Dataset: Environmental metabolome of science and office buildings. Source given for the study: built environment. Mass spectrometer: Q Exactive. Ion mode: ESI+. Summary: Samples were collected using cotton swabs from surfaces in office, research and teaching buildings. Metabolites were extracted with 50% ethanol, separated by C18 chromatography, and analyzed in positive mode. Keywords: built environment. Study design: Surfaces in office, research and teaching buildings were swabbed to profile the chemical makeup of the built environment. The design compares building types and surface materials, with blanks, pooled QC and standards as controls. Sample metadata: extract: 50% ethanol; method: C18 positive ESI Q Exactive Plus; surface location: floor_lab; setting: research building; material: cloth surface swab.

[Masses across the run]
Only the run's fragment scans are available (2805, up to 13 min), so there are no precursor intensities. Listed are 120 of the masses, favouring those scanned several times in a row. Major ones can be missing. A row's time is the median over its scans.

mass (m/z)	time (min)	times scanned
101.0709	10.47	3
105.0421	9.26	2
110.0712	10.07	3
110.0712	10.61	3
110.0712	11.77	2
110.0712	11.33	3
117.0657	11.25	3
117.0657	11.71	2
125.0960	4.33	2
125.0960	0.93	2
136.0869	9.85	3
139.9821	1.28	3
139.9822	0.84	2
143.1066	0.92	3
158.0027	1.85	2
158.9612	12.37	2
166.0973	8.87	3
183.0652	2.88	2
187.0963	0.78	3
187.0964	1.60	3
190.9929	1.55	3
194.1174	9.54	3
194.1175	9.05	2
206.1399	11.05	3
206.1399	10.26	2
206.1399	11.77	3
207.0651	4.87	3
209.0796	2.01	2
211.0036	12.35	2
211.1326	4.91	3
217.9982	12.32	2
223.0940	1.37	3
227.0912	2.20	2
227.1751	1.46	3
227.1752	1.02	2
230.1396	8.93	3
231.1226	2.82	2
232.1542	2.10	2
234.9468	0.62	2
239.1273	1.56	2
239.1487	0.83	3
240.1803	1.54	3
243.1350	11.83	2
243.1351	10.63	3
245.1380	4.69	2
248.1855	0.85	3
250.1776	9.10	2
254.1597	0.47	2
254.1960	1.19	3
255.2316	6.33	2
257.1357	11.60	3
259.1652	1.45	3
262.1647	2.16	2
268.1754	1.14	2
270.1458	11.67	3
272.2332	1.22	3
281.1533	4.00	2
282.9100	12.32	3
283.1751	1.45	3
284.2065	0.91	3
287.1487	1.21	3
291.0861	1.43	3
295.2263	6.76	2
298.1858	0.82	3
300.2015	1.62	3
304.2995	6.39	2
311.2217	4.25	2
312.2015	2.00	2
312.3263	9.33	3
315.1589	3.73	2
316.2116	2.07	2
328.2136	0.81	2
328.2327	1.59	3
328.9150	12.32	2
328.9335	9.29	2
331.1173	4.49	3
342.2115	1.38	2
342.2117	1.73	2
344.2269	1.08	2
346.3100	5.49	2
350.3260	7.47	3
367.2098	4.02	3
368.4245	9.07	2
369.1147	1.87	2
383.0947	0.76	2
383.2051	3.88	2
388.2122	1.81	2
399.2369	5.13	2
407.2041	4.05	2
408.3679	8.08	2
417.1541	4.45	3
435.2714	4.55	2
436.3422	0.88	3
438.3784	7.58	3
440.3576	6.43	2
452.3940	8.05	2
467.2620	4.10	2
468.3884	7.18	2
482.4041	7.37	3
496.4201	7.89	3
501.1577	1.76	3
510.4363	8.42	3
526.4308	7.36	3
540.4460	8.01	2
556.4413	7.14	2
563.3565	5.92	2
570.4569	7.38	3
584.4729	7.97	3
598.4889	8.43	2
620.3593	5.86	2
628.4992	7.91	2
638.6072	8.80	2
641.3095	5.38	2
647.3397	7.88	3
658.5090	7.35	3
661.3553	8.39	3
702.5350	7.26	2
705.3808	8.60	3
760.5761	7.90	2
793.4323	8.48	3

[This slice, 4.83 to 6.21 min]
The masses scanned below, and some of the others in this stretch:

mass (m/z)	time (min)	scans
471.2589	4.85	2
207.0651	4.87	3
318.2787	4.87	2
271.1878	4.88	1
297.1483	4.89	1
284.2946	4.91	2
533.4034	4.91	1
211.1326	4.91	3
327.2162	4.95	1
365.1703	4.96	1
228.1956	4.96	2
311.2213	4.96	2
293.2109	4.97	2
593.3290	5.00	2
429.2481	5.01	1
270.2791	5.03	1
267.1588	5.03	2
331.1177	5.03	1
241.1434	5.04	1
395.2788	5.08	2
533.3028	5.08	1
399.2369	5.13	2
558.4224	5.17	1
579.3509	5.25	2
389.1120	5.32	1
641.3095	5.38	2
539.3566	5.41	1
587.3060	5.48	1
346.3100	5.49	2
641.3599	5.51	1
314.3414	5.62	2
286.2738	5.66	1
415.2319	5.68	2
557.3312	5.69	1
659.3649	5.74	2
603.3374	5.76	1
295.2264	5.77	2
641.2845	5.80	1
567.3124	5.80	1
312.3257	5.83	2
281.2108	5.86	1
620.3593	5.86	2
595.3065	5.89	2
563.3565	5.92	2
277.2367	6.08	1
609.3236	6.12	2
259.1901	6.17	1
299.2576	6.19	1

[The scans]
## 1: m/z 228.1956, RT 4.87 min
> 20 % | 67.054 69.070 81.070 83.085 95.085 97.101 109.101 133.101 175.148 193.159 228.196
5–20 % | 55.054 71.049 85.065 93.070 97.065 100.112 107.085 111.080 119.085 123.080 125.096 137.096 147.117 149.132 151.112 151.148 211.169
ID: Composition C13H26NO2+; not identified further.
Fragment ions: 228.196 precursor; 211.169 C13H23O2+ (NH3 lost); 193.159 C13H21O+ (H2O + NH3 lost); 175.148 C13H19+ (2 H2O + NH3 lost); 151.148 C11H19+ (C2H7NO2 lost); 151.112 C10H15O+; 149.132 C11H17+; 147.117 C11H15+; 133.101 C10H13+; 125.096 C8H13O+; 123.080 C8H11O+; 119.085 C9H11+; 111.080 C7H11O+; 109.101 C8H13+; 107.085 C8H11+; 100.112 C6H14N+; 97.101 C7H13+; 97.065 C6H9O+; 95.085 C7H11+; 93.070 C7H9+; 85.065 C5H9O+; 83.085 C6H11+; 81.070 C6H9+; 71.049 C4H7O+; 69.070 C5H9+; 67.054 C5H7+; 55.054 C4H7+

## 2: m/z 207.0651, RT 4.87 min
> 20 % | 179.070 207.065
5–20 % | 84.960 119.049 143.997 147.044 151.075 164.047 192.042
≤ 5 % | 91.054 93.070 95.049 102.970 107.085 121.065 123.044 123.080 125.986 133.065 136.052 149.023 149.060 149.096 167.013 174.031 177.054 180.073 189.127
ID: Composition C11H11O4+; not identified further.
Fragment ions: 207.065 precursor; 192.042 C10H8O4+•; 179.070 C10H11O3+ (CO lost); 177.054 C10H9O3+ (CH2O lost); 164.047 C9H8O3+•; 151.075 C9H11O2+ (C2O2 lost); 149.060 C9H9O2+ (C2H2O2 lost); 149.023 C8H5O3+ (C3H6O lost); 147.044 C9H7O2+ (C2H4O2 lost); 136.052 C8H8O2+•; 133.065 C9H9O+ (C2H2O3 lost); 123.080 C8H11O+ (C3O3 lost); 123.044 C7H7O2+ (C4H4O2 lost); 121.065 C8H9O+ (C3H2O3 lost); 119.049 C8H7O+ (C3H4O3 lost); 107.085 C8H11+ (C3O4 lost); 95.049 C6H7O+; 93.070 C7H9+; 91.054 C7H7+

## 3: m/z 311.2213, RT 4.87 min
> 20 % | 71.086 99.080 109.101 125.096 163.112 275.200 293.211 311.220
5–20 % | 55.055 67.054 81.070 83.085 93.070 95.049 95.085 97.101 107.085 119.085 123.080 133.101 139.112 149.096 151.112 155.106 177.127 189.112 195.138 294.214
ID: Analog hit: 8-hydroxy-8-(3-octyloxiran-2-yl)octanoic acid | CCCCCCCCC1OC1C(O)CCCCCCC(=O)O | [M+H-H2O]+ | delta +13.9793 | +O -H2. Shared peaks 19, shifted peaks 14. That gives C18H31O4+. The scaffold is a hypothesis.
Fragment ions: 311.220 precursor; 293.211 C18H29O3+ (H2O lost); 275.200 C18H27O2+ (2 H2O lost); 163.112 C11H15O+; 155.106 C9H15O2+; 151.112 C10H15O+; 149.096 C10H13O+; 125.096 C8H13O+; 123.080 C8H11O+; 119.085 C9H11+; 109.101 C8H13+; 107.085 C8H11+; 99.080 C6H11O+; 97.101 C7H13+; 95.085 C7H11+; 95.049 C6H7O+; 93.070 C7H9+; 83.085 C6H11+; 81.070 C6H9+; 71.086 C5H11+; 67.054 C5H7+; 55.055 C4H7+

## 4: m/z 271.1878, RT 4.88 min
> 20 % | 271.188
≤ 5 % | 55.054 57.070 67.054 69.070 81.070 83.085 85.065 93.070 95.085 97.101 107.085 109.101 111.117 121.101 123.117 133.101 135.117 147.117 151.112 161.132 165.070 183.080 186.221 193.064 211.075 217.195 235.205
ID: Ion C13H28NaO4+, likely [M+Na]+ of C13H28O4; structure open. Another ion of the same compound would help confirm this.
Fragment ions: 271.188 precursor; 161.132 C12H17+; 151.112 C10H15O+; 147.117 C11H15+; 135.117 C10H15+; 133.101 C10H13+; 123.117 C9H15+; 121.101 C9H13+; 111.117 C8H15+; 109.101 C8H13+; 107.085 C8H11+; 97.101 C7H13+; 95.085 C7H11+; 93.070 C7H9+; 85.065 C5H9O+; 83.085 C6H11+; 81.070 C6H9+; 69.070 C5H9+; 67.054 C5H7+; 57.070 C4H9+; 55.054 C4H7+

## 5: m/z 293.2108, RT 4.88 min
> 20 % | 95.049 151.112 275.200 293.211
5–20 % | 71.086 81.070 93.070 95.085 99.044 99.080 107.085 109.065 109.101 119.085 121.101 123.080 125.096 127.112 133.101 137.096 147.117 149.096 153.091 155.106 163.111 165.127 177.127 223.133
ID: Composition C18H29O3+; not identified further.
Fragment ions: 293.211 precursor; 275.200 C18H27O2+ (H2O lost); 223.133 C13H19O3+ (C5H10 lost); 177.127 C12H17O+; 165.127 C11H17O+; 163.111 C11H15O+; 155.106 C9H15O2+; 153.091 C9H13O2+; 151.112 C10H15O+; 149.096 C10H13O+; 147.117 C11H15+; 137.096 C9H13O+; 133.101 C10H13+; 127.112 C8H15O+; 125.096 C8H13O+; 123.080 C8H11O+; 121.101 C9H13+; 119.085 C9H11+; 109.101 C8H13+; 109.065 C7H9O+; 107.085 C8H11+; 99.080 C6H11O+; 99.044 C5H7O2+; 95.085 C7H11+; 95.049 C6H7O+; 93.070 C7H9+; 81.070 C6H9+; 71.086 C5H11+

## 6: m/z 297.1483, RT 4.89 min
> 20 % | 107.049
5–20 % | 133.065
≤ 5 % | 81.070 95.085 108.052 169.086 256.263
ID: Composition C19H21O3+; not identified further.
Fragment ions: 133.065 C9H9O+; 107.049 C7H7O+

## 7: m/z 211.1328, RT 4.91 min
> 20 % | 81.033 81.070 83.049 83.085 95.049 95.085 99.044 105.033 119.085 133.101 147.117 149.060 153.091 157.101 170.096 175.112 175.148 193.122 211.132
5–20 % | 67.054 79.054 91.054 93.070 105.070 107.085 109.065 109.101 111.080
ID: Composition C12H19O3+; not identified further.
Fragment ions: 211.132 precursor; 193.122 C12H17O2+ (H2O lost); 175.112 C12H15O+ (2 H2O lost); 157.101 C12H13+ (3 H2O lost); 153.091 C9H13O2+ (C3H6O lost); 149.060 C9H9O2+; 147.117 C11H15+ (CH2O2 + H2O lost); 133.101 C10H13+ (C2H6O3 lost); 119.085 C9H11+ (C3H8O3 lost); 111.080 C7H11O+; 109.101 C8H13+; 109.065 C7H9O+; 107.085 C8H11+; 105.070 C8H9+; 105.033 C7H5O+; 99.044 C5H7O2+; 95.085 C7H11+; 95.049 C6H7O+; 93.070 C7H9+; 91.054 C7H7+; 83.085 C6H11+; 83.049 C5H7O+; 81.070 C6H9+; 81.033 C5H5O+; 79.054 C6H7+; 67.054 C5H7+

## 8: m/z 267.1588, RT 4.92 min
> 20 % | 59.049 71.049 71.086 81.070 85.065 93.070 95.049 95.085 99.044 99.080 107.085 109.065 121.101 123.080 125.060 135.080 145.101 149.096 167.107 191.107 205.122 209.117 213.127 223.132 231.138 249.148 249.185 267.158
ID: Composition C15H23O4+; not identified further.
Fragment ions: 267.158 precursor; 249.148 C15H21O3+ (H2O lost); 231.138 C15H19O2+ (2 H2O lost); 223.132 C13H19O3+ (C2H4O lost); 213.127 C15H17O+ (3 H2O lost); 209.117 C12H17O3+ (C3H6O lost); 205.122 C13H17O2+ (C2H6O2 lost); 191.107 C12H15O2+ (C3H8O2 lost); 167.107 C10H15O2+; 149.096 C10H13O+; 145.101 C11H13+; 135.080 C9H11O+; 125.060 C7H9O2+; 123.080 C8H11O+; 121.101 C9H13+; 109.065 C7H9O+; 107.085 C8H11+; 99.080 C6H11O+; 99.044 C5H7O2+; 95.085 C7H11+; 95.049 C6H7O+; 93.070 C7H9+; 85.065 C5H9O+; 81.070 C6H9+; 71.086 C5H11+; 71.049 C4H7O+; 59.049 C3H7O+

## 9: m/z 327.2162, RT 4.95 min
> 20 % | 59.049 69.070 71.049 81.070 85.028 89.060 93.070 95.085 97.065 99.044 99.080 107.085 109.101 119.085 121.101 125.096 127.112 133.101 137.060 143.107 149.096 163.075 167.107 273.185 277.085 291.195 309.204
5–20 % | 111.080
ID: Composition C18H31O5+; not identified further.
Fragment ions: 291.195 C18H27O3+ (2 H2O lost); 273.185 C18H25O2+ (3 H2O lost); 167.107 C10H15O2+; 163.075 C10H11O2+; 149.096 C10H13O+; 143.107 C8H15O2+; 137.060 C8H9O2+; 133.101 C10H13+; 127.112 C8H15O+; 125.096 C8H13O+; 121.101 C9H13+; 119.085 C9H11+; 111.080 C7H11O+; 109.101 C8H13+; 107.085 C8H11+; 99.080 C6H11O+; 99.044 C5H7O2+; 97.065 C6H9O+; 95.085 C7H11+; 93.070 C7H9+; 85.028 C4H5O2+; 81.070 C6H9+; 71.049 C4H7O+; 69.070 C5H9+; 59.049 C3H7O+

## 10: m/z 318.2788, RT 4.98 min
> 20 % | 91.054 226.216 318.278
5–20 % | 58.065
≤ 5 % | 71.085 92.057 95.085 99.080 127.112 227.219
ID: Composition C21H36NO+; not identified further.
Fragment ions: 318.278 precursor; 226.216 C14H28NO+ (C7H8 lost); 91.054 C7H7+; 58.065 C3H8N+

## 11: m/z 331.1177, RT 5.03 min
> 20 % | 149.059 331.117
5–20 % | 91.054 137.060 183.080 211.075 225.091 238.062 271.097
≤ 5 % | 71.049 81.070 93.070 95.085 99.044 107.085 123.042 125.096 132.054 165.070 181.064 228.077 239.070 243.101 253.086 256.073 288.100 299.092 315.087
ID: Ion C18H19O6+, likely [M+H]+ of C18H18O6; structure open.
Fragment ions: 331.117 precursor; 315.087 C17H15O6+ (CH4 lost); 299.092 C17H15O5+ (CH4O lost); 271.097 C16H15O4+ (C2H4O2 lost); 256.073 C15H12O4+•; 253.086 C16H13O3+ (C2H6O3 lost); 243.101 C15H15O3+ (C3H4O3 lost); 239.070 C15H11O3+ (C3H8O3 lost); 238.062 C15H10O3+•; 228.077 C14H12O3+•; 225.091 C15H13O2+; 211.075 C14H11O2+; 183.080 C13H11O+; 181.064 C13H9O+; 165.070 C13H9+; 149.059 C9H9O2+; 137.060 C8H9O2+; 125.096 C8H13O+; 107.085 C8H11+; 99.044 C5H7O2+; 95.085 C7H11+; 93.070 C7H9+; 91.054 C7H7+; 81.070 C6H9+; 71.049 C4H7O+
Structure candidates for C18H18O6 [M+H]+, most likely first: COc1cc(C(C=O)=Cc2cc(OC)c(O)c(OC)c2)ccc1O (in silico) 0.08; Dehydrodiveratraldehyde, COc1cc(C=O)cc(-c2cc(C=O)cc(OC)c2OC)c1OC 0.03; none of these 0.89

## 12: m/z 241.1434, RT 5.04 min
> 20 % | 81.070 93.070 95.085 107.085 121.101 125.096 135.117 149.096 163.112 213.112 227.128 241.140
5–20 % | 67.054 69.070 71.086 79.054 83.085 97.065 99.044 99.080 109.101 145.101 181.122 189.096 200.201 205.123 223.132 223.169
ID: Best ion formula, uncertain: C13H21O4+.
Fragment ions: 227.128 C12H19O4+ (CH2 lost); 223.132 C13H19O3+ (H2O lost); 213.112 C11H17O4+ (C2H4 lost); 205.123 C13H17O2+ (2 H2O lost); 181.122 C11H17O2+ (C2H4O2 lost); 163.112 C11H15O+ (C2H6O3 lost); 149.096 C10H13O+ (C3H8O3 lost); 145.101 C11H13+; 135.117 C10H15+; 125.096 C8H13O+; 121.101 C9H13+; 109.101 C8H13+; 107.085 C8H11+; 99.080 C6H11O+; 99.044 C5H7O2+; 97.065 C6H9O+; 95.085 C7H11+; 93.070 C7H9+; 83.085 C6H11+; 81.070 C6H9+; 79.054 C6H7+; 71.086 C5H11+; 69.070 C5H9+; 67.054 C5H7+

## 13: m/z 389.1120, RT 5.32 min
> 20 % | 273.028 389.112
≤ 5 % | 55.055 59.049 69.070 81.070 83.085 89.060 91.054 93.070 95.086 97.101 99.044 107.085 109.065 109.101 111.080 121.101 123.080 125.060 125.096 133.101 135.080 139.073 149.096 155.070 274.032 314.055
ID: By mass alone: 95.086 C7H11+, 59.049 C3H7O+. Formula: undetermined. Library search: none.

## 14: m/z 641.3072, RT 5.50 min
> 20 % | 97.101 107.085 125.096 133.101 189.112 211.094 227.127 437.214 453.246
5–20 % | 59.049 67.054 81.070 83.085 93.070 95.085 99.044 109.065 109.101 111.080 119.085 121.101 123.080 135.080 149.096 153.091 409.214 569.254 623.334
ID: By mass alone: 149.096 C10H13O+, 135.080 C9H11O+, 133.101 C10H13+, 125.096 C8H13O+, 121.101 C9H13+, 119.085 C9H11+, 109.101 C8H13+, 109.065 C7H9O+, 107.085 C8H11+, 99.044 C5H7O2+, 97.101 C7H13+, 95.085 C7H11+, 93.070 C7H9+, 83.085 C6H11+, 81.070 C6H9+, 67.054 C5H7+, 59.049 C3H7O+. Ranked ion formulas (unconfirmed): C37H46NaO8+ 0.23. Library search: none.

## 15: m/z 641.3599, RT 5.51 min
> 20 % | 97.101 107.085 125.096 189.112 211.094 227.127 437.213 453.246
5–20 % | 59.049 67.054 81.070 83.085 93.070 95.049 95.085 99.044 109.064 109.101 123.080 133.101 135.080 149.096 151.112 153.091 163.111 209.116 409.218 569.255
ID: By mass alone: 151.112 C10H15O+, 149.096 C10H13O+, 135.080 C9H11O+, 133.101 C10H13+, 125.096 C8H13O+, 109.101 C8H13+, 107.085 C8H11+, 99.044 C5H7O2+, 97.101 C7H13+, 95.085 C7H11+, 95.049 C6H7O+, 93.070 C7H9+, 83.085 C6H11+, 81.070 C6H9+, 67.054 C5H7+, 59.049 C3H7O+. Formula: undetermined. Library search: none.

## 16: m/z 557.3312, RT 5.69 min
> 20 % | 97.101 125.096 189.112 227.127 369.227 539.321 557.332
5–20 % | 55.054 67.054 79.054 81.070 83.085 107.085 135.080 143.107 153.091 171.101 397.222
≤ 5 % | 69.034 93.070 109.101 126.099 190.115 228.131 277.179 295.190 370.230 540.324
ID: Composition C29H49O10+; not identified further.
Fragment ions: 557.332 precursor; 539.321 C29H47O9+ (H2O lost); 397.222 C21H33O7+; 369.227 C20H33O6+; 295.190 C17H27O4+; 277.179 C17H25O3+; 227.127 C12H19O4+; 189.112 C9H17O4+; 171.101 C9H15O3+; 153.091 C9H13O2+; 143.107 C8H15O2+; 135.080 C9H11O+; 125.096 C8H13O+; 107.085 C8H11+; 97.101 C7H13+; 93.070 C7H9+; 83.085 C6H11+; 81.070 C6H9+; 79.054 C6H7+; 69.034 C4H5O+; 67.054 C5H7+; 55.054 C4H7+

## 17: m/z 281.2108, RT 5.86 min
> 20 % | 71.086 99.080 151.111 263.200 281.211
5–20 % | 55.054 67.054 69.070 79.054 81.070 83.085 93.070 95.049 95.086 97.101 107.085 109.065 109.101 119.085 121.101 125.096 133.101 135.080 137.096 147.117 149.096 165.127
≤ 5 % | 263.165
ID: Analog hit: FA 18:2;O3 | [M+H-2H2O]+ | delta -12.0000 | -C. 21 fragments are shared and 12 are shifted. That gives C17H29O3+. The link is tentative.
Fragment ions: 281.211 precursor; 263.200 C17H27O2+ (H2O lost); 151.111 C10H15O+; 149.096 C10H13O+; 147.117 C11H15+; 137.096 C9H13O+; 135.080 C9H11O+; 133.101 C10H13+; 125.096 C8H13O+; 121.101 C9H13+; 119.085 C9H11+; 109.101 C8H13+; 109.065 C7H9O+; 107.085 C8H11+; 97.101 C7H13+; 95.086 C7H11+; 95.049 C6H7O+; 93.070 C7H9+; 83.085 C6H11+; 81.070 C6H9+; 79.054 C6H7+; 71.086 C5H11+; 69.070 C5H9+; 67.054 C5H7+; 55.054 C4H7+

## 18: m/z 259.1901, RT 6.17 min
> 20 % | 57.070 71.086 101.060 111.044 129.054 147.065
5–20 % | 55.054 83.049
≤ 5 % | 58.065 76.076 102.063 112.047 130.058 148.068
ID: [M+H]+ of C14H26O4; probably Mono(2-ethylhexyl) adipate, CCCCC(CC)COC(=O)CCCCC(=O)O or a near isomer.
Fragment ions: 147.065 C6H11O4+; 129.054 C6H9O3+; 111.044 C6H7O2+; 101.060 C5H9O2+; 83.049 C5H7O+; 71.086 C5H11+; 57.070 C4H9+; 55.054 C4H7+
Structure candidates for C14H26O4 [M+H]+, most likely first: Mono(2-ethylhexyl) adipate, CCCCC(CC)COC(=O)CCCCC(=O)O 0.27; Diisobutyl adipate, CC(C)COC(=O)CCCCC(=O)OCC(C)C 0.04; none of these 0.69

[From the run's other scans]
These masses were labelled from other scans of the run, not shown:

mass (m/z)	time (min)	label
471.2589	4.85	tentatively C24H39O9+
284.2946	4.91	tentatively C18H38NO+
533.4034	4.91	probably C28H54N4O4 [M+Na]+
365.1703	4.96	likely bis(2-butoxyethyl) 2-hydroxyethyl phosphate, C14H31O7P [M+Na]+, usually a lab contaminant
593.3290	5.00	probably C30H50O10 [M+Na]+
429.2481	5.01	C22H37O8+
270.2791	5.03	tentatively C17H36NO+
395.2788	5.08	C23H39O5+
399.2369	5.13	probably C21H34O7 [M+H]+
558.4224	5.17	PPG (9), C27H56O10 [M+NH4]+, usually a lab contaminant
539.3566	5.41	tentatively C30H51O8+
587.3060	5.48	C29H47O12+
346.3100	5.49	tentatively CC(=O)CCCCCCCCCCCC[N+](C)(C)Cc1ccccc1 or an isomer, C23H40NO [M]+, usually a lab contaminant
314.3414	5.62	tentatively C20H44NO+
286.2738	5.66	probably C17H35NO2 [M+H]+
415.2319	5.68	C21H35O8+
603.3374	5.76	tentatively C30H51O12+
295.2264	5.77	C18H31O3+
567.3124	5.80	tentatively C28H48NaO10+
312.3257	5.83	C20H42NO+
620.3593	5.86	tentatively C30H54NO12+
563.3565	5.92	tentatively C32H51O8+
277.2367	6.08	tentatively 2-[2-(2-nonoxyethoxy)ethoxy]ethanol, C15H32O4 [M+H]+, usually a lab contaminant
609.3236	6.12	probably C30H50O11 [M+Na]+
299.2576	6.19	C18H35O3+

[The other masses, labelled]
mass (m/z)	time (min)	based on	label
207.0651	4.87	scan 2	C11H11O4+
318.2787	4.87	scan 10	C21H36NO+
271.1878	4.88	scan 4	probably C13H28O4 [M+Na]+
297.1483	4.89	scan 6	C19H21O3+
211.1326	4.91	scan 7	C12H19O3+
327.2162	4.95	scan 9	C18H31O5+
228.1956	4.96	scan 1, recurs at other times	C13H26NO2+ (perhaps background, or a peak's tail)
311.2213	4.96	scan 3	C18H31O4+
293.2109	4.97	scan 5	C18H29O3+
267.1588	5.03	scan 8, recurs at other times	C15H23O4+ (perhaps background, or a peak's tail)
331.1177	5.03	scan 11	probably C18H18O6 [M+H]+
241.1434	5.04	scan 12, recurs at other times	tentatively C13H21O4+ (perhaps background, or a peak's tail)
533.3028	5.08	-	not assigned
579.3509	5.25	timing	probably [M+K]+ of the molecule that gives 558.4224 (PPG (9)), usually a lab contaminant
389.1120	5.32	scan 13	not assigned
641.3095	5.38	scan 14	not assigned
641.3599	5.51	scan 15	not assigned
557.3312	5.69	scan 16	C29H49O10+
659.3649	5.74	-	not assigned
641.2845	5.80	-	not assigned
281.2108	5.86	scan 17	C17H29O3+
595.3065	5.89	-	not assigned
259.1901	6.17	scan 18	likely Mono(2-ethylhexyl) adipate or an isomer, C14H26O4 [M+H]+, usually a lab contaminant

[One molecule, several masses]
- At 5.17 min, 2 masses probably come from one molecule, PPG (9) (C27H56O10), usually a lab contaminant: 558.4224 [M+NH4]+ and 579.3509 [M+K]+.